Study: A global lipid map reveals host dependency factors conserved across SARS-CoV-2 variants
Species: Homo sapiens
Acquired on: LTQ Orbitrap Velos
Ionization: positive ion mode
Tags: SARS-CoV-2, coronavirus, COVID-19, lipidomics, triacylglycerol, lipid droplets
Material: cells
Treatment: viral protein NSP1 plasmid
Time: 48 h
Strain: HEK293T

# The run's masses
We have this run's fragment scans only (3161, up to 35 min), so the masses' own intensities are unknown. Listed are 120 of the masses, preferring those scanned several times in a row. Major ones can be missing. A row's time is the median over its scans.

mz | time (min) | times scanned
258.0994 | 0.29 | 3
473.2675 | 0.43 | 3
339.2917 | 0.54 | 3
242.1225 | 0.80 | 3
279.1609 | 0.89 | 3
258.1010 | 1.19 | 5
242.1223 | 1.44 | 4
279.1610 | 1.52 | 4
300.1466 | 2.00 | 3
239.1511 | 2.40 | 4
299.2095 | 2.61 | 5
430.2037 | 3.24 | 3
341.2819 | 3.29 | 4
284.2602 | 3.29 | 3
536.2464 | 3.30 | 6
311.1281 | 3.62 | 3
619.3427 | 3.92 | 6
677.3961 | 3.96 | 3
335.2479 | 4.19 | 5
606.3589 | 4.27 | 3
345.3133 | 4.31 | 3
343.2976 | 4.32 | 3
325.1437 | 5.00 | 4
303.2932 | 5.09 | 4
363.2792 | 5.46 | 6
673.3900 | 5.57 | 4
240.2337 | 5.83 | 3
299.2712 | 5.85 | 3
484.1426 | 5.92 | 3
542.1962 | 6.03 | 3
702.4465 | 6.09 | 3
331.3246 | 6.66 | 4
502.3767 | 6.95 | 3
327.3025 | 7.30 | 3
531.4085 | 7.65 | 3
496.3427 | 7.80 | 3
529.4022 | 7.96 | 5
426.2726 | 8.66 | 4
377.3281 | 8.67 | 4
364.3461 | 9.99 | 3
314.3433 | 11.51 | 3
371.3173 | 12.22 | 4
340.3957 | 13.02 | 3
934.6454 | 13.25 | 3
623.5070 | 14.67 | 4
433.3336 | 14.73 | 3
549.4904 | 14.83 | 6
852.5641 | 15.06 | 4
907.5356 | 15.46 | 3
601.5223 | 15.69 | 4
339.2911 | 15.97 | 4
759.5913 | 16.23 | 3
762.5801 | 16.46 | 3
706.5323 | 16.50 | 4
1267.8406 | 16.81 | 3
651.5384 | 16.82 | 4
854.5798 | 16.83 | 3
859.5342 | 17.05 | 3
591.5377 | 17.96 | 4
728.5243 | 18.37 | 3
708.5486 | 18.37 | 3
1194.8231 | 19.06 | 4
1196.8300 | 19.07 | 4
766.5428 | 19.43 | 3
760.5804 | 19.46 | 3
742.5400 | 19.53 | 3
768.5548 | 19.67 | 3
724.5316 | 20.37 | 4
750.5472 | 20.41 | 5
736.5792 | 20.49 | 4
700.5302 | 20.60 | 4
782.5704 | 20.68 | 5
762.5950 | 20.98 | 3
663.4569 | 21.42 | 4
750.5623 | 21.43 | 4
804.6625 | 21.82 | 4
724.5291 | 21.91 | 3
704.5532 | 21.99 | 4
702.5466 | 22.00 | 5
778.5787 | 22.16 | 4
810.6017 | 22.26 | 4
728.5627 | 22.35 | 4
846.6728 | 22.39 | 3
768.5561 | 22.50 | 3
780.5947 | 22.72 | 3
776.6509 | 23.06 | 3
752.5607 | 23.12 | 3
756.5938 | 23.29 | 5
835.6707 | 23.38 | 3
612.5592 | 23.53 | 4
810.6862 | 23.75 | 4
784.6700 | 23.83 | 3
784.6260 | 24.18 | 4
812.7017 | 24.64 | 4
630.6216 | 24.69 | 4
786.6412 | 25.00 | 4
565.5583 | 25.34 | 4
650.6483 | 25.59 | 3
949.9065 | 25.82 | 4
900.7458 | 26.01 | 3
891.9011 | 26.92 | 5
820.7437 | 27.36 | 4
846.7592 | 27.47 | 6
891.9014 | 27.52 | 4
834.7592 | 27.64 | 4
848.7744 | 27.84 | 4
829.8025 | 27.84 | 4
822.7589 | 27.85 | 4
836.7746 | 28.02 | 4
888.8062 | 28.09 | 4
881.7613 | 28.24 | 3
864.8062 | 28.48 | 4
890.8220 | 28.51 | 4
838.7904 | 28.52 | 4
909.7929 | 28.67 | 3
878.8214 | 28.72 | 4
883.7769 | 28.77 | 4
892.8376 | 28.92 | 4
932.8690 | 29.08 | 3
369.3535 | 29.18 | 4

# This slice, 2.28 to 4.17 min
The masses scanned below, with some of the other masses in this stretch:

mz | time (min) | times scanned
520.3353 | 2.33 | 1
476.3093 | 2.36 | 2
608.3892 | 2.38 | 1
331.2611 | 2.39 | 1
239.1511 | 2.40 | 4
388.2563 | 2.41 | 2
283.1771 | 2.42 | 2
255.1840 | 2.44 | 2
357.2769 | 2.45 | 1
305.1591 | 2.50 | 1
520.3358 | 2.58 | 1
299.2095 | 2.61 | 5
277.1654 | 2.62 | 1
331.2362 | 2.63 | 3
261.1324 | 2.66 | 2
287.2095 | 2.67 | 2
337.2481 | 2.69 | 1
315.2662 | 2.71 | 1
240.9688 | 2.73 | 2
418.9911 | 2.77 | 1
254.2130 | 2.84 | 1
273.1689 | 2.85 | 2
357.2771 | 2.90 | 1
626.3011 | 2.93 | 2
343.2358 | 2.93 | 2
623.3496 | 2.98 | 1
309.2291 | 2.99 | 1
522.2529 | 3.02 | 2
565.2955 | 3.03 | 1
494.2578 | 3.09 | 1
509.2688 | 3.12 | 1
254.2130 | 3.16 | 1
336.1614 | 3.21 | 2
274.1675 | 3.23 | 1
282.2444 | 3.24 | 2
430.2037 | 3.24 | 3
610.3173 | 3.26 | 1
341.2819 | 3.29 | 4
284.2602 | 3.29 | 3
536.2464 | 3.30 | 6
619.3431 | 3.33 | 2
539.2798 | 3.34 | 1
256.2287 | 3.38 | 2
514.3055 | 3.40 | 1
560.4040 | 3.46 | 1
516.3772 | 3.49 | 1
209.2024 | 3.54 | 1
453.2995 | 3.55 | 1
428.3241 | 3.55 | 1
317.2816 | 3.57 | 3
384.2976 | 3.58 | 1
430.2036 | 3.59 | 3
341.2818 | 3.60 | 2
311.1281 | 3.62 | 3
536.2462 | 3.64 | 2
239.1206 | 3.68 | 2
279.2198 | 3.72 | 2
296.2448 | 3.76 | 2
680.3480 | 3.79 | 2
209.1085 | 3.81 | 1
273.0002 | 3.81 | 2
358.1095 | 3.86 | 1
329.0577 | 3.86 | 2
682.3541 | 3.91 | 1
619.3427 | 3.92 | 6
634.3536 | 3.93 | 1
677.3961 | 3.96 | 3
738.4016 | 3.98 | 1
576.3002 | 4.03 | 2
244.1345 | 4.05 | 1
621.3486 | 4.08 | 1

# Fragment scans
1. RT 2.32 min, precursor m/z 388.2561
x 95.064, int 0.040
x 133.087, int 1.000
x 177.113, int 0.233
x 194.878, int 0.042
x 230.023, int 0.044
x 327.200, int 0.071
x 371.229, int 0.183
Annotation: [M+NH4]+ of C16H34O9, probably Octaethylene glycol, OCCOCCOCCOCCOCCOCCOCCOCCO. Estimated probability 0.89. Class: Organooxygen compounds.
Annotated peaks:
- 133.087 C6H13O3+ from *CCOCCOCCO
- 177.113 C8H17O4+ from *CCOCCOCCOCCO
- 371.229 C16H35O9+ (loss of NH3)
Ranked candidates for C16H34O9 [M+NH4]+:
- 89% Octaethylene glycol, OCCOCCOCCOCCOCCOCCOCCOCCO
- 11% not listed

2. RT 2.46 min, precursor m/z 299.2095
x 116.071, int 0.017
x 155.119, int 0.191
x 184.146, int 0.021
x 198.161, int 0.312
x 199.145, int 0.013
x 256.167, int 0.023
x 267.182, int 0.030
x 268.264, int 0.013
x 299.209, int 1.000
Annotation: Ranked ion formulas (unconfirmed): C14H27N4O3+ 0.71. The first would be C14H26N4O3 as [M+H]+. If C14H27N4O3+: fragment formulas: 256.167 C12H22N3O3+, 199.145 C10H19N2O2+, 198.161 C10H20N3O+, 184.146 C9H18N3O+, 155.119 C8H15N2O+, 116.071 C5H10NO2+. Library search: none.

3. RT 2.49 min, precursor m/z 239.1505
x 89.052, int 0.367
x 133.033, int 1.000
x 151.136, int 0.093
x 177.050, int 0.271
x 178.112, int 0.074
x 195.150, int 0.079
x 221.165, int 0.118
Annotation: Composition C10H23O6+; not identified further. A better scan would help confirm this. Some main peaks are unassigned, so the spectrum may be mixed.

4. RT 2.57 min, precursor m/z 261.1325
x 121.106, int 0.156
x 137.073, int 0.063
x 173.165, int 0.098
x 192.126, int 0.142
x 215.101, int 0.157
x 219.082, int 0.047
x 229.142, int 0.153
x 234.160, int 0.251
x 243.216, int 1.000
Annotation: Ion formula probably C10H22NaO6+. A better scan would help confirm this. Some main peaks are unassigned, so the spectrum may be mixed.

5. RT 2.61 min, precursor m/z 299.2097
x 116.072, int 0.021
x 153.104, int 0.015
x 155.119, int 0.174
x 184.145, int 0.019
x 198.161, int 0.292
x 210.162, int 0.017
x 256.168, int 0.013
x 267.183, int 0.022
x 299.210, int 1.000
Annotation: Ranked ion formulas (unconfirmed): C14H27N4O3+ 0.70. The first would be C14H26N4O3 as [M+H]+. If C14H27N4O3+: assigned ions: 267.183 C13H23N4O2+, 256.168 C12H22N3O3+, 210.162 C11H20N3O+, 198.161 C10H20N3O+, 184.145 C9H18N3O+, 155.119 C8H15N2O+, 153.104 C8H13N2O+, 116.072 C5H10NO2+. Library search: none.

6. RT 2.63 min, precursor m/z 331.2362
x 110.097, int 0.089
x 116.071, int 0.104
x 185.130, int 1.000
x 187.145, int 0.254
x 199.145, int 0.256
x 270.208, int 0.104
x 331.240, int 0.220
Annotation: Fragments with one fitting formula: 116.071 C5H10NO2+, 110.097 C7H12N+. Ranked ion formulas (unconfirmed): C15H31N4O4+ 0.22. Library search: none.

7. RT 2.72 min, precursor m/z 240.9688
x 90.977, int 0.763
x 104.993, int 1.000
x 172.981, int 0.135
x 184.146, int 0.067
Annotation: Likely salt cluster ion: C4H5O6Na4+. Estimated probability 0.97.

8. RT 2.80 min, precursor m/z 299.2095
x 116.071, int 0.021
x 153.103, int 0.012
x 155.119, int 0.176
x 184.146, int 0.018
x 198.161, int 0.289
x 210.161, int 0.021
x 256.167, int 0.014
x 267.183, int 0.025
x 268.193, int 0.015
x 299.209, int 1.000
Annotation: Ranked ion formulas (unconfirmed): C14H27N4O3+ 0.71. The first would be C14H26N4O3 as [M+H]+. If C14H27N4O3+: fragments: 267.183 C13H23N4O2+, 256.167 C12H22N3O3+, 210.161 C11H20N3O+, 198.161 C10H20N3O+, 184.146 C9H18N3O+, 155.119 C8H15N2O+, 153.103 C8H13N2O+, 116.071 C5H10NO2+. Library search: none.

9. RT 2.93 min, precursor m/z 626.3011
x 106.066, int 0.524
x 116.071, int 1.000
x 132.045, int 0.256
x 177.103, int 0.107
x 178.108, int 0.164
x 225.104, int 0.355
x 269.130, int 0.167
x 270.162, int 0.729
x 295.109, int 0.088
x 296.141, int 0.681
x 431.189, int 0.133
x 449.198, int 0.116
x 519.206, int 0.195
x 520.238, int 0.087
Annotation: Fragments with one fitting formula: 116.071 C5H10NO2+, 106.066 C7H8N+. Formula: undetermined. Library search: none.

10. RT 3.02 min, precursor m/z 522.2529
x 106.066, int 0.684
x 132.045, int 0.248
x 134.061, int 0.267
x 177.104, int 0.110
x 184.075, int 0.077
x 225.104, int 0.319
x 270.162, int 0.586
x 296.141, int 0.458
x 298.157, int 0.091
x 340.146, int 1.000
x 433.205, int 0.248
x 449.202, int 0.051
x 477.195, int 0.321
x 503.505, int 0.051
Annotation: Ion formula probably C31H32N5O3+. Estimated probability 0.51.
Annotated peaks:
- 106.066 C7H8N+
- 132.045 C8H6NO+
- 134.061 C8H8NO+
- 177.104 C10H13N2O+
- 225.104 C14H13N2O+
- 270.162 C16H20N3O+
- 296.141 C17H18N3O2+
- 298.157 C17H20N3O2+
- 340.146 C22H18N3O+ (loss of C9H14N2O2)
- 433.205 C28H25N4O+ (loss of C3H7NO2)
- 477.195 C29H25N4O3+ (loss of C2H7N)

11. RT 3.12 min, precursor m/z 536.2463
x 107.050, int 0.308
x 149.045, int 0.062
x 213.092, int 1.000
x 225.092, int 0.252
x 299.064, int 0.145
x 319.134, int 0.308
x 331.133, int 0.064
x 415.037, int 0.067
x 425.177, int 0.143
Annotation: Ion formula probably C34H34NO5+. Estimated probability 0.51.
Annotated peaks:
- 107.050 C7H7O+
- 149.045 C5H9O5+
- 213.092 C14H13O2+
- 225.092 C15H13O2+
- 319.134 C21H19O3+
- 425.177 C28H25O4+ (loss of C6H9NO)

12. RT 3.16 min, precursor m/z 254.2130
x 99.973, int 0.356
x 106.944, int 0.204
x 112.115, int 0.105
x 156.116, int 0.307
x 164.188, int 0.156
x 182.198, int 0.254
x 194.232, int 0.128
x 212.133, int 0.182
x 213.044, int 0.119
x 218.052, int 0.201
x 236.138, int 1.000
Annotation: Ion formula probably C15H28NO2+. A better scan would help confirm this. Some main peaks are unassigned, so the spectrum may be mixed.

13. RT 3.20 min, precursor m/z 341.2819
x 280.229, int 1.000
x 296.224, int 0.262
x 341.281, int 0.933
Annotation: Ion formula probably C19H37N2O3+. Estimated probability 0.78.
Annotated peaks:
- 280.229 C17H30NO2+ (loss of C2H7NO)
- 296.224 C17H30NO3+ (loss of C2H7N)
- 341.281 precursor

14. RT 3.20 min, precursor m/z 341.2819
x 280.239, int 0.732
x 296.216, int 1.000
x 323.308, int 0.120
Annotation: Ion formula probably C19H37N2O3+. A better scan would help confirm this. Some main peaks are unassigned, so the spectrum may be mixed.

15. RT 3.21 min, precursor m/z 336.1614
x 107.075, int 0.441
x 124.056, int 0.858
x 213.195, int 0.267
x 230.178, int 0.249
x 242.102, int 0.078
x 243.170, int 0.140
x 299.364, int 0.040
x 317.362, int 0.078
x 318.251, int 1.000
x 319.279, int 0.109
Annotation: Composition C21H22NO3+; not identified further. A better scan would help confirm this. Some main peaks are unassigned, so the spectrum may be mixed.

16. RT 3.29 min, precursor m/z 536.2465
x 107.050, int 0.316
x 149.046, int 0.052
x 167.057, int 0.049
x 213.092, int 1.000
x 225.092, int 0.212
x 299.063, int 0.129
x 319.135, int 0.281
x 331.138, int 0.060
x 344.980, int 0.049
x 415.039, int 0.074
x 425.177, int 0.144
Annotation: Ion formula probably C34H34NO5+. Estimated probability 0.51.
Annotated peaks:
- 107.050 C7H7O+
- 149.046 C5H9O5+
- 213.092 C14H13O2+
- 225.092 C15H13O2+
- 319.135 C21H19O3+
- 425.177 C28H25O4+ (loss of C6H9NO)

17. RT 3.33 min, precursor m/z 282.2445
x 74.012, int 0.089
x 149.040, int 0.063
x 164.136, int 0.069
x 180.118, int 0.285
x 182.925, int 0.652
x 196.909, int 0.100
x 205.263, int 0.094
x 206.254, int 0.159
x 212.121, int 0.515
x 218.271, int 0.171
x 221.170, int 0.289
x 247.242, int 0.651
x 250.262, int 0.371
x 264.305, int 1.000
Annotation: Composition C17H32NO2+; not identified further. A better scan would help confirm this. Some main peaks are unassigned, so the spectrum may be mixed.

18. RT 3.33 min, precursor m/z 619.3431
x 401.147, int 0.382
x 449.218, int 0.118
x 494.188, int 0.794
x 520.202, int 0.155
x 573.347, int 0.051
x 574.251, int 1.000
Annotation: Ion formula probably C37H43N6O3+. A better scan would help confirm this. Some main peaks are unassigned, so the spectrum may be mixed.

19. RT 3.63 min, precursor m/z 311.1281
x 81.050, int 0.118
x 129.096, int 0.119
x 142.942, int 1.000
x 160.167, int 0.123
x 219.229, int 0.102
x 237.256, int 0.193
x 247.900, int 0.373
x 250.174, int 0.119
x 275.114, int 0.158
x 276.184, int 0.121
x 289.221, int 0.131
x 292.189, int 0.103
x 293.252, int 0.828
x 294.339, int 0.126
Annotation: Ion formula probably C14H28ClOS2+. A better scan would help confirm this. Some main peaks are unassigned, so the spectrum may be mixed.

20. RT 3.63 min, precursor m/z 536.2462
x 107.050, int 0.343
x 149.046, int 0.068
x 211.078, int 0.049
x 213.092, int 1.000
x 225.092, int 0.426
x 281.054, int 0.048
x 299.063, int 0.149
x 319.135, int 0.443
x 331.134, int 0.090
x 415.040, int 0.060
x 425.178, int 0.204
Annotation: Ion formula probably C34H34NO5+. Estimated probability 0.51.
Annotated peaks:
- 107.050 C7H7O+
- 149.046 C5H9O5+
- 213.092 C14H13O2+
- 225.092 C15H13O2+
- 319.135 C21H19O3+
- 331.134 C22H19O3+
- 425.178 C28H25O4+ (loss of C6H9NO)

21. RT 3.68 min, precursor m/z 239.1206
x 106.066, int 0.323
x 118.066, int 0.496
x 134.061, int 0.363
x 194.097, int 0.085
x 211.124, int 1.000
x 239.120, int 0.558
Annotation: Fragments with one fitting formula: 118.066 C8H8N+, 106.066 C7H8N+. Formula: undetermined. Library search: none.

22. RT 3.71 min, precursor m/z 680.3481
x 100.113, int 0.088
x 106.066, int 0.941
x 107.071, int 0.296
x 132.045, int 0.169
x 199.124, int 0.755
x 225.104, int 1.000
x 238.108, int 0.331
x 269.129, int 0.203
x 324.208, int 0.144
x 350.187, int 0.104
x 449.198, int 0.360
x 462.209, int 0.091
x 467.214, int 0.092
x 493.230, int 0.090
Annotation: Ion C39H46N5O6+, likely [M+H]+ of C39H45N5O6; structure open. Estimated probability 0.76.
Annotated peaks:
- 100.113 C6H14N+
- 106.066 C7H8N+
- 132.045 C8H6NO+
- 199.124 C13H15N2+
- 225.104 C14H13N2O+
- 238.108 C12H16NO4+
- 269.129 C16H17N2O2+
- 324.208 C20H26N3O+
- 350.187 C18H26N2O5+•
- 462.209 C31H28NO3+

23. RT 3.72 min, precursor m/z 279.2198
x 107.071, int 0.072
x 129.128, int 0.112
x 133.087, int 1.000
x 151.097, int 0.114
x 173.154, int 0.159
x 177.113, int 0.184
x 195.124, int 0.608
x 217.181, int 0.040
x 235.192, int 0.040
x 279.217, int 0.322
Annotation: Fragments with one fitting formula: 129.128 C8H17O+. Formula: undetermined. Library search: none.

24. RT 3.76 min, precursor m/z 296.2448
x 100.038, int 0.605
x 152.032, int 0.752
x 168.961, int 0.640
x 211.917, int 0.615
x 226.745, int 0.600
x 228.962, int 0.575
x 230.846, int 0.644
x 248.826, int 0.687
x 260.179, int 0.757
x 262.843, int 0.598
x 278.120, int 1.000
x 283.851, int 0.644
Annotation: Ion formula probably C14H34NO5+. This ion alone may not settle the call.

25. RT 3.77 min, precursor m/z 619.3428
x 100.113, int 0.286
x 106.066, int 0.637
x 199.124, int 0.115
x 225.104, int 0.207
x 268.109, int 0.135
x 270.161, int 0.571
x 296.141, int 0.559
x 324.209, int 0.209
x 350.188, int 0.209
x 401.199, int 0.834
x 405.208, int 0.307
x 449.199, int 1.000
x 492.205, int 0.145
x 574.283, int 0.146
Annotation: Ion C37H43N6O3+, likely [M+H]+ of C37H42N6O3; structure open. Estimated probability 0.78.
Annotated peaks:
- 100.113 C6H14N+
- 106.066 C7H8N+
- 199.124 C13H15N2+
- 225.104 C14H13N2O+
- 268.109 C15H14N3O2+
- 270.161 C16H20N3O+
- 296.141 C17H18N3O2+
- 324.209 C20H26N3O+
- 350.188 C21H24N3O2+
- 401.199 C24H25N4O2+
- 405.208 C24H27N3O3+•
- 449.199 C28H25N4O2+ (loss of C9H18N2O)
- 492.205 C29H26N5O3+ (loss of C8H17N)
- 574.283 C35H36N5O3+ (loss of C2H7N)
Ranked candidates for C37H42N6O3 [M+H]+:
- 15% CCNC(=O)Nc1ccc(Cc2ccc(NC(=O)Nc3ccc(Cc4ccc(NC(=O)NC5CCCCC5)cc4)cc3)cc2)cc1 (in silico)
- 85% not listed

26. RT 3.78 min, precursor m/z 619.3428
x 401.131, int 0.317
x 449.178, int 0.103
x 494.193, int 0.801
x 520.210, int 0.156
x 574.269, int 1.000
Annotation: Ion formula probably C37H43N6O3+. A better scan would help confirm this.

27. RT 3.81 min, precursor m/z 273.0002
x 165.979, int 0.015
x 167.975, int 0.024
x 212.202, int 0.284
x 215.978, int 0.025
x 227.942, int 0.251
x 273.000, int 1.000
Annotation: Reads as inorganic or metal-containing ion. Estimated probability 0.80.

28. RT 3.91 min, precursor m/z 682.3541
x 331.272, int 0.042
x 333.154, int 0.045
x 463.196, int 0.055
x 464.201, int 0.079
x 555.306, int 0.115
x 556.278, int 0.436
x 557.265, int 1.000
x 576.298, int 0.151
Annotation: Ion formula probably C39H46N5O6+. The selected precursor is its M+2 isotope peak. Estimated probability 0.66.

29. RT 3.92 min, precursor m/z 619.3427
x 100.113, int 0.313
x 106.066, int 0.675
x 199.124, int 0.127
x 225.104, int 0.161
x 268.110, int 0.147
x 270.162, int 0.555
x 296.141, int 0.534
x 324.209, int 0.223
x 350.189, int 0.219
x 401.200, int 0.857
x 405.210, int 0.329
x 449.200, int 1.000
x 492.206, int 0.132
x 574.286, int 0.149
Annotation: Ion C37H43N6O3+, likely [M+H]+ of C37H42N6O3; structure open. Estimated probability 0.78.
Annotated peaks:
- 100.113 C6H14N+
- 106.066 C7H8N+
- 199.124 C13H15N2+
- 225.104 C14H13N2O+
- 268.110 C15H14N3O2+
- 270.162 C16H20N3O+
- 296.141 C17H18N3O2+
- 324.209 C20H26N3O+
- 350.189 C21H24N3O2+
- 401.200 C24H25N4O2+
- 405.210 C27H25N4+
- 449.200 C28H25N4O2+ (loss of C9H18N2O)
- 492.206 C29H26N5O3+ (loss of C8H17N)
- 574.286 C35H36N5O3+ (loss of C2H7N)
Ranked candidates for C37H42N6O3 [M+H]+:
- 15% CCNC(=O)Nc1ccc(Cc2ccc(NC(=O)Nc3ccc(Cc4ccc(NC(=O)NC5CCCCC5)cc4)cc3)cc2)cc1 (in silico)
- 85% not listed

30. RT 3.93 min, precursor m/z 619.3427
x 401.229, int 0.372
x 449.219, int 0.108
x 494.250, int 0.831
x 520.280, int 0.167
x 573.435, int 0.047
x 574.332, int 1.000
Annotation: Ion formula probably C37H43N6O3+. A better scan would help confirm this.

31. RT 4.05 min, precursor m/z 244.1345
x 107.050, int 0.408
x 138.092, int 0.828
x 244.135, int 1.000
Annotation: Ion C15H18NO2+, likely [M+H]+ of C15H17NO2; structure open. Estimated probability 0.94.
Annotated peaks:
- 107.050 C7H7O+ (loss of C8H11NO)
- 138.092 C8H12NO+ (loss of C7H6O)
- 244.135 precursor

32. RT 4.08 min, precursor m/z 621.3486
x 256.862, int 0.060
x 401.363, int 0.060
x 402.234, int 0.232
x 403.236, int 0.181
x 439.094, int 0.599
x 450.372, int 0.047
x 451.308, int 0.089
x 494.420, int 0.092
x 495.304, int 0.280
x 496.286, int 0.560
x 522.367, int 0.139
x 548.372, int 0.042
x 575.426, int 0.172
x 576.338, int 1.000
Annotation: Ion formula probably C37H43N6O3+. The selected precursor is its M+2 isotope peak. Estimated probability 0.66.

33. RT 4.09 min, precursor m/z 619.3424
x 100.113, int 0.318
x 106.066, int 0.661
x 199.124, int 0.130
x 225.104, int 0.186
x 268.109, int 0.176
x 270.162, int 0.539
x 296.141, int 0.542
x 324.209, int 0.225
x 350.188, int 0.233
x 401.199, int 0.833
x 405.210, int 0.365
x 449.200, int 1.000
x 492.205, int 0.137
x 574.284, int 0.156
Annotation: Ion C37H43N6O3+, likely [M+H]+ of C37H42N6O3; structure open. Estimated probability 0.78.
Annotated peaks:
- 100.113 C6H14N+
- 106.066 C7H8N+
- 199.124 C13H15N2+
- 225.104 C14H13N2O+
- 268.109 C15H14N3O2+
- 270.162 C16H20N3O+
- 296.141 C17H18N3O2+
- 324.209 C20H26N3O+
- 350.188 C21H24N3O2+
- 401.199 C24H25N4O2+
- 405.210 C27H25N4+
- 449.200 C28H25N4O2+ (loss of C9H18N2O)
- 492.205 C29H26N5O3+ (loss of C8H17N)
- 574.284 C35H36N5O3+ (loss of C2H7N)
Ranked candidates for C37H42N6O3 [M+H]+:
- 15% CCNC(=O)Nc1ccc(Cc2ccc(NC(=O)Nc3ccc(Cc4ccc(NC(=O)NC5CCCCC5)cc4)cc3)cc2)cc1 (in silico)
- 85% not listed

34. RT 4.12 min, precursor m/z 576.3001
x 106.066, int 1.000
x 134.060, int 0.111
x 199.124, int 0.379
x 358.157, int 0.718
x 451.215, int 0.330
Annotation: Ion C35H38N5O3+, likely [M+H]+ of C35H37N5O3; structure open. Estimated probability 0.71. Class: Benzene and substituted derivatives.
Annotated peaks:
- 106.066 C7H8N+
- 134.060 C8H8NO+
- 199.124 C13H15N2+
- 358.157 C22H20N3O2+
- 451.215 C28H27N4O2+ (loss of C7H11NO)

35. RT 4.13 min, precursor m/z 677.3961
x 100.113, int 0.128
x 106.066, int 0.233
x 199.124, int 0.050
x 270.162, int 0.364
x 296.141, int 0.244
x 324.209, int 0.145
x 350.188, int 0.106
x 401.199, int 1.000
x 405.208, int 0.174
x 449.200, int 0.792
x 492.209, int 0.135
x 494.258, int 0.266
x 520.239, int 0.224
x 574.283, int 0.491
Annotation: Fragments with one fitting formula: 106.066 C7H8N+, 100.113 C6H14N+. Formula: undetermined. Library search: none.

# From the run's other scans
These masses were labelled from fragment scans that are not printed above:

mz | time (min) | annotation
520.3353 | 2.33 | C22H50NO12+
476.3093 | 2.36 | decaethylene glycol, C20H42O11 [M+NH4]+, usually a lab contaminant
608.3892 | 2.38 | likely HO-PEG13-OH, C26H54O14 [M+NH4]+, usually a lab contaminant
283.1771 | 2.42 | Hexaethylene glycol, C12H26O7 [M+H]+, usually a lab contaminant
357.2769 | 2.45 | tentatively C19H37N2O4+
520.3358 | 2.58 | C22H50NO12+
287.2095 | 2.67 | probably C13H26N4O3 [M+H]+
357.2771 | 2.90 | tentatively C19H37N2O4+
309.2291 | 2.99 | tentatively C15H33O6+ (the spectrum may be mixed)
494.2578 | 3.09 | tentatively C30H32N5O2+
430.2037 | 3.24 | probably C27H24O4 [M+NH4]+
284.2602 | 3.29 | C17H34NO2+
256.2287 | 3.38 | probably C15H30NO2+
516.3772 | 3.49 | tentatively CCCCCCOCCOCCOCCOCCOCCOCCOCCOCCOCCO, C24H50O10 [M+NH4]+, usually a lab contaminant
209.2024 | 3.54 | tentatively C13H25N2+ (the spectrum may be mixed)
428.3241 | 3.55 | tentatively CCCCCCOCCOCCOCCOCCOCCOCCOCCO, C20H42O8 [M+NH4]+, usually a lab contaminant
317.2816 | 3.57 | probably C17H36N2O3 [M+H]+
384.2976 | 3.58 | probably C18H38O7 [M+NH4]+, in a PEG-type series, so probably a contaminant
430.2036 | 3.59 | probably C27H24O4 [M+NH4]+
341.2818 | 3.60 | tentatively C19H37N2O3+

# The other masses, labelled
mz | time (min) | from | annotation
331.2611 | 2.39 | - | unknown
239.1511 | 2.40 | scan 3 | probably C10H23O6+ (the spectrum may be mixed)
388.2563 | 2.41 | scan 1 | likely Octaethylene glycol, C16H34O9 [M+NH4]+, usually a lab contaminant
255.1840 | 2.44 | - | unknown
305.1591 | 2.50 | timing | probably [M+Na]+ of the molecule that gives 283.1771 (Hexaethylene glycol), usually a lab contaminant
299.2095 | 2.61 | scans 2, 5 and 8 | unknown
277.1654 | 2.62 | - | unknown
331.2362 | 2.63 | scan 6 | unknown
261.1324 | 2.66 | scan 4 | tentatively C10H22NaO6+ (the spectrum may be mixed)
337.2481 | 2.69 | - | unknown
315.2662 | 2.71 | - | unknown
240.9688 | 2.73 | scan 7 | probably a salt cluster ion
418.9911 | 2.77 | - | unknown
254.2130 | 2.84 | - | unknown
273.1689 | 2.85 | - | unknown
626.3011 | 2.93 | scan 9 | unknown
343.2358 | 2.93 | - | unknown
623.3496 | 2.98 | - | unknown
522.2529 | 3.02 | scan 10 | tentatively C31H32N5O3+
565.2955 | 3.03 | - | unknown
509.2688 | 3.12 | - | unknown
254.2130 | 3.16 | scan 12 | tentatively C15H28NO2+ (the spectrum may be mixed)
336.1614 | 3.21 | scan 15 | probably C21H22NO3+ (the spectrum may be mixed)
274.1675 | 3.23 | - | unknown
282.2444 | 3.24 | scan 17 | probably C17H32NO2+ (the spectrum may be mixed)
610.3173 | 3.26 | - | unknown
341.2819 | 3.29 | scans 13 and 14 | tentatively C19H37N2O3+
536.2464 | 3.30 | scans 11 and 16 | tentatively C34H34NO5+
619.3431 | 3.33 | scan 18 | tentatively C37H43N6O3+ (the spectrum may be mixed)
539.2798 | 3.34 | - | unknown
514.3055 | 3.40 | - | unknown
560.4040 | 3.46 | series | likely an ethoxylated polymer, in a series 44.026 Da apart in neutral mass
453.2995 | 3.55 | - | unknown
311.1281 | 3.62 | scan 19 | tentatively C14H28ClOS2+ (the spectrum may be mixed)
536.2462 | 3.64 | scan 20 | tentatively C34H34NO5+
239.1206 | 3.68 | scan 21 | unknown
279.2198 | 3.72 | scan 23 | unknown
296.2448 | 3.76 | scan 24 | tentatively C14H34NO5+
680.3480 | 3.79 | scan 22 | probably C39H45N5O6 [M+H]+
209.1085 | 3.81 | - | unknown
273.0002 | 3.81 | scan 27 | probably an inorganic or metal-containing ion
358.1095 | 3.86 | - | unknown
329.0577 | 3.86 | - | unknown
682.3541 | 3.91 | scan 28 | perhaps an isotope peak of C39H46N5O6+
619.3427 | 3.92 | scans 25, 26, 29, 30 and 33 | probably C37H42N6O3 [M+H]+
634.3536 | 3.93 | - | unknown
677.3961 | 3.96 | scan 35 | unknown
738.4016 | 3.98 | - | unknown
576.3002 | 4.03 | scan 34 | probably C35H37N5O3 [M+H]+
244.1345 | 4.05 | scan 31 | probably C15H17NO2 [M+H]+
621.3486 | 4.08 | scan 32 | perhaps an isotope peak of C37H43N6O3+

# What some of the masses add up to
- At 2.42 min, 2 masses probably come from one molecule, Hexaethylene glycol (C12H26O7), usually a lab contaminant: 283.1771 [M+H]+ and 305.1591 [M+Na]+.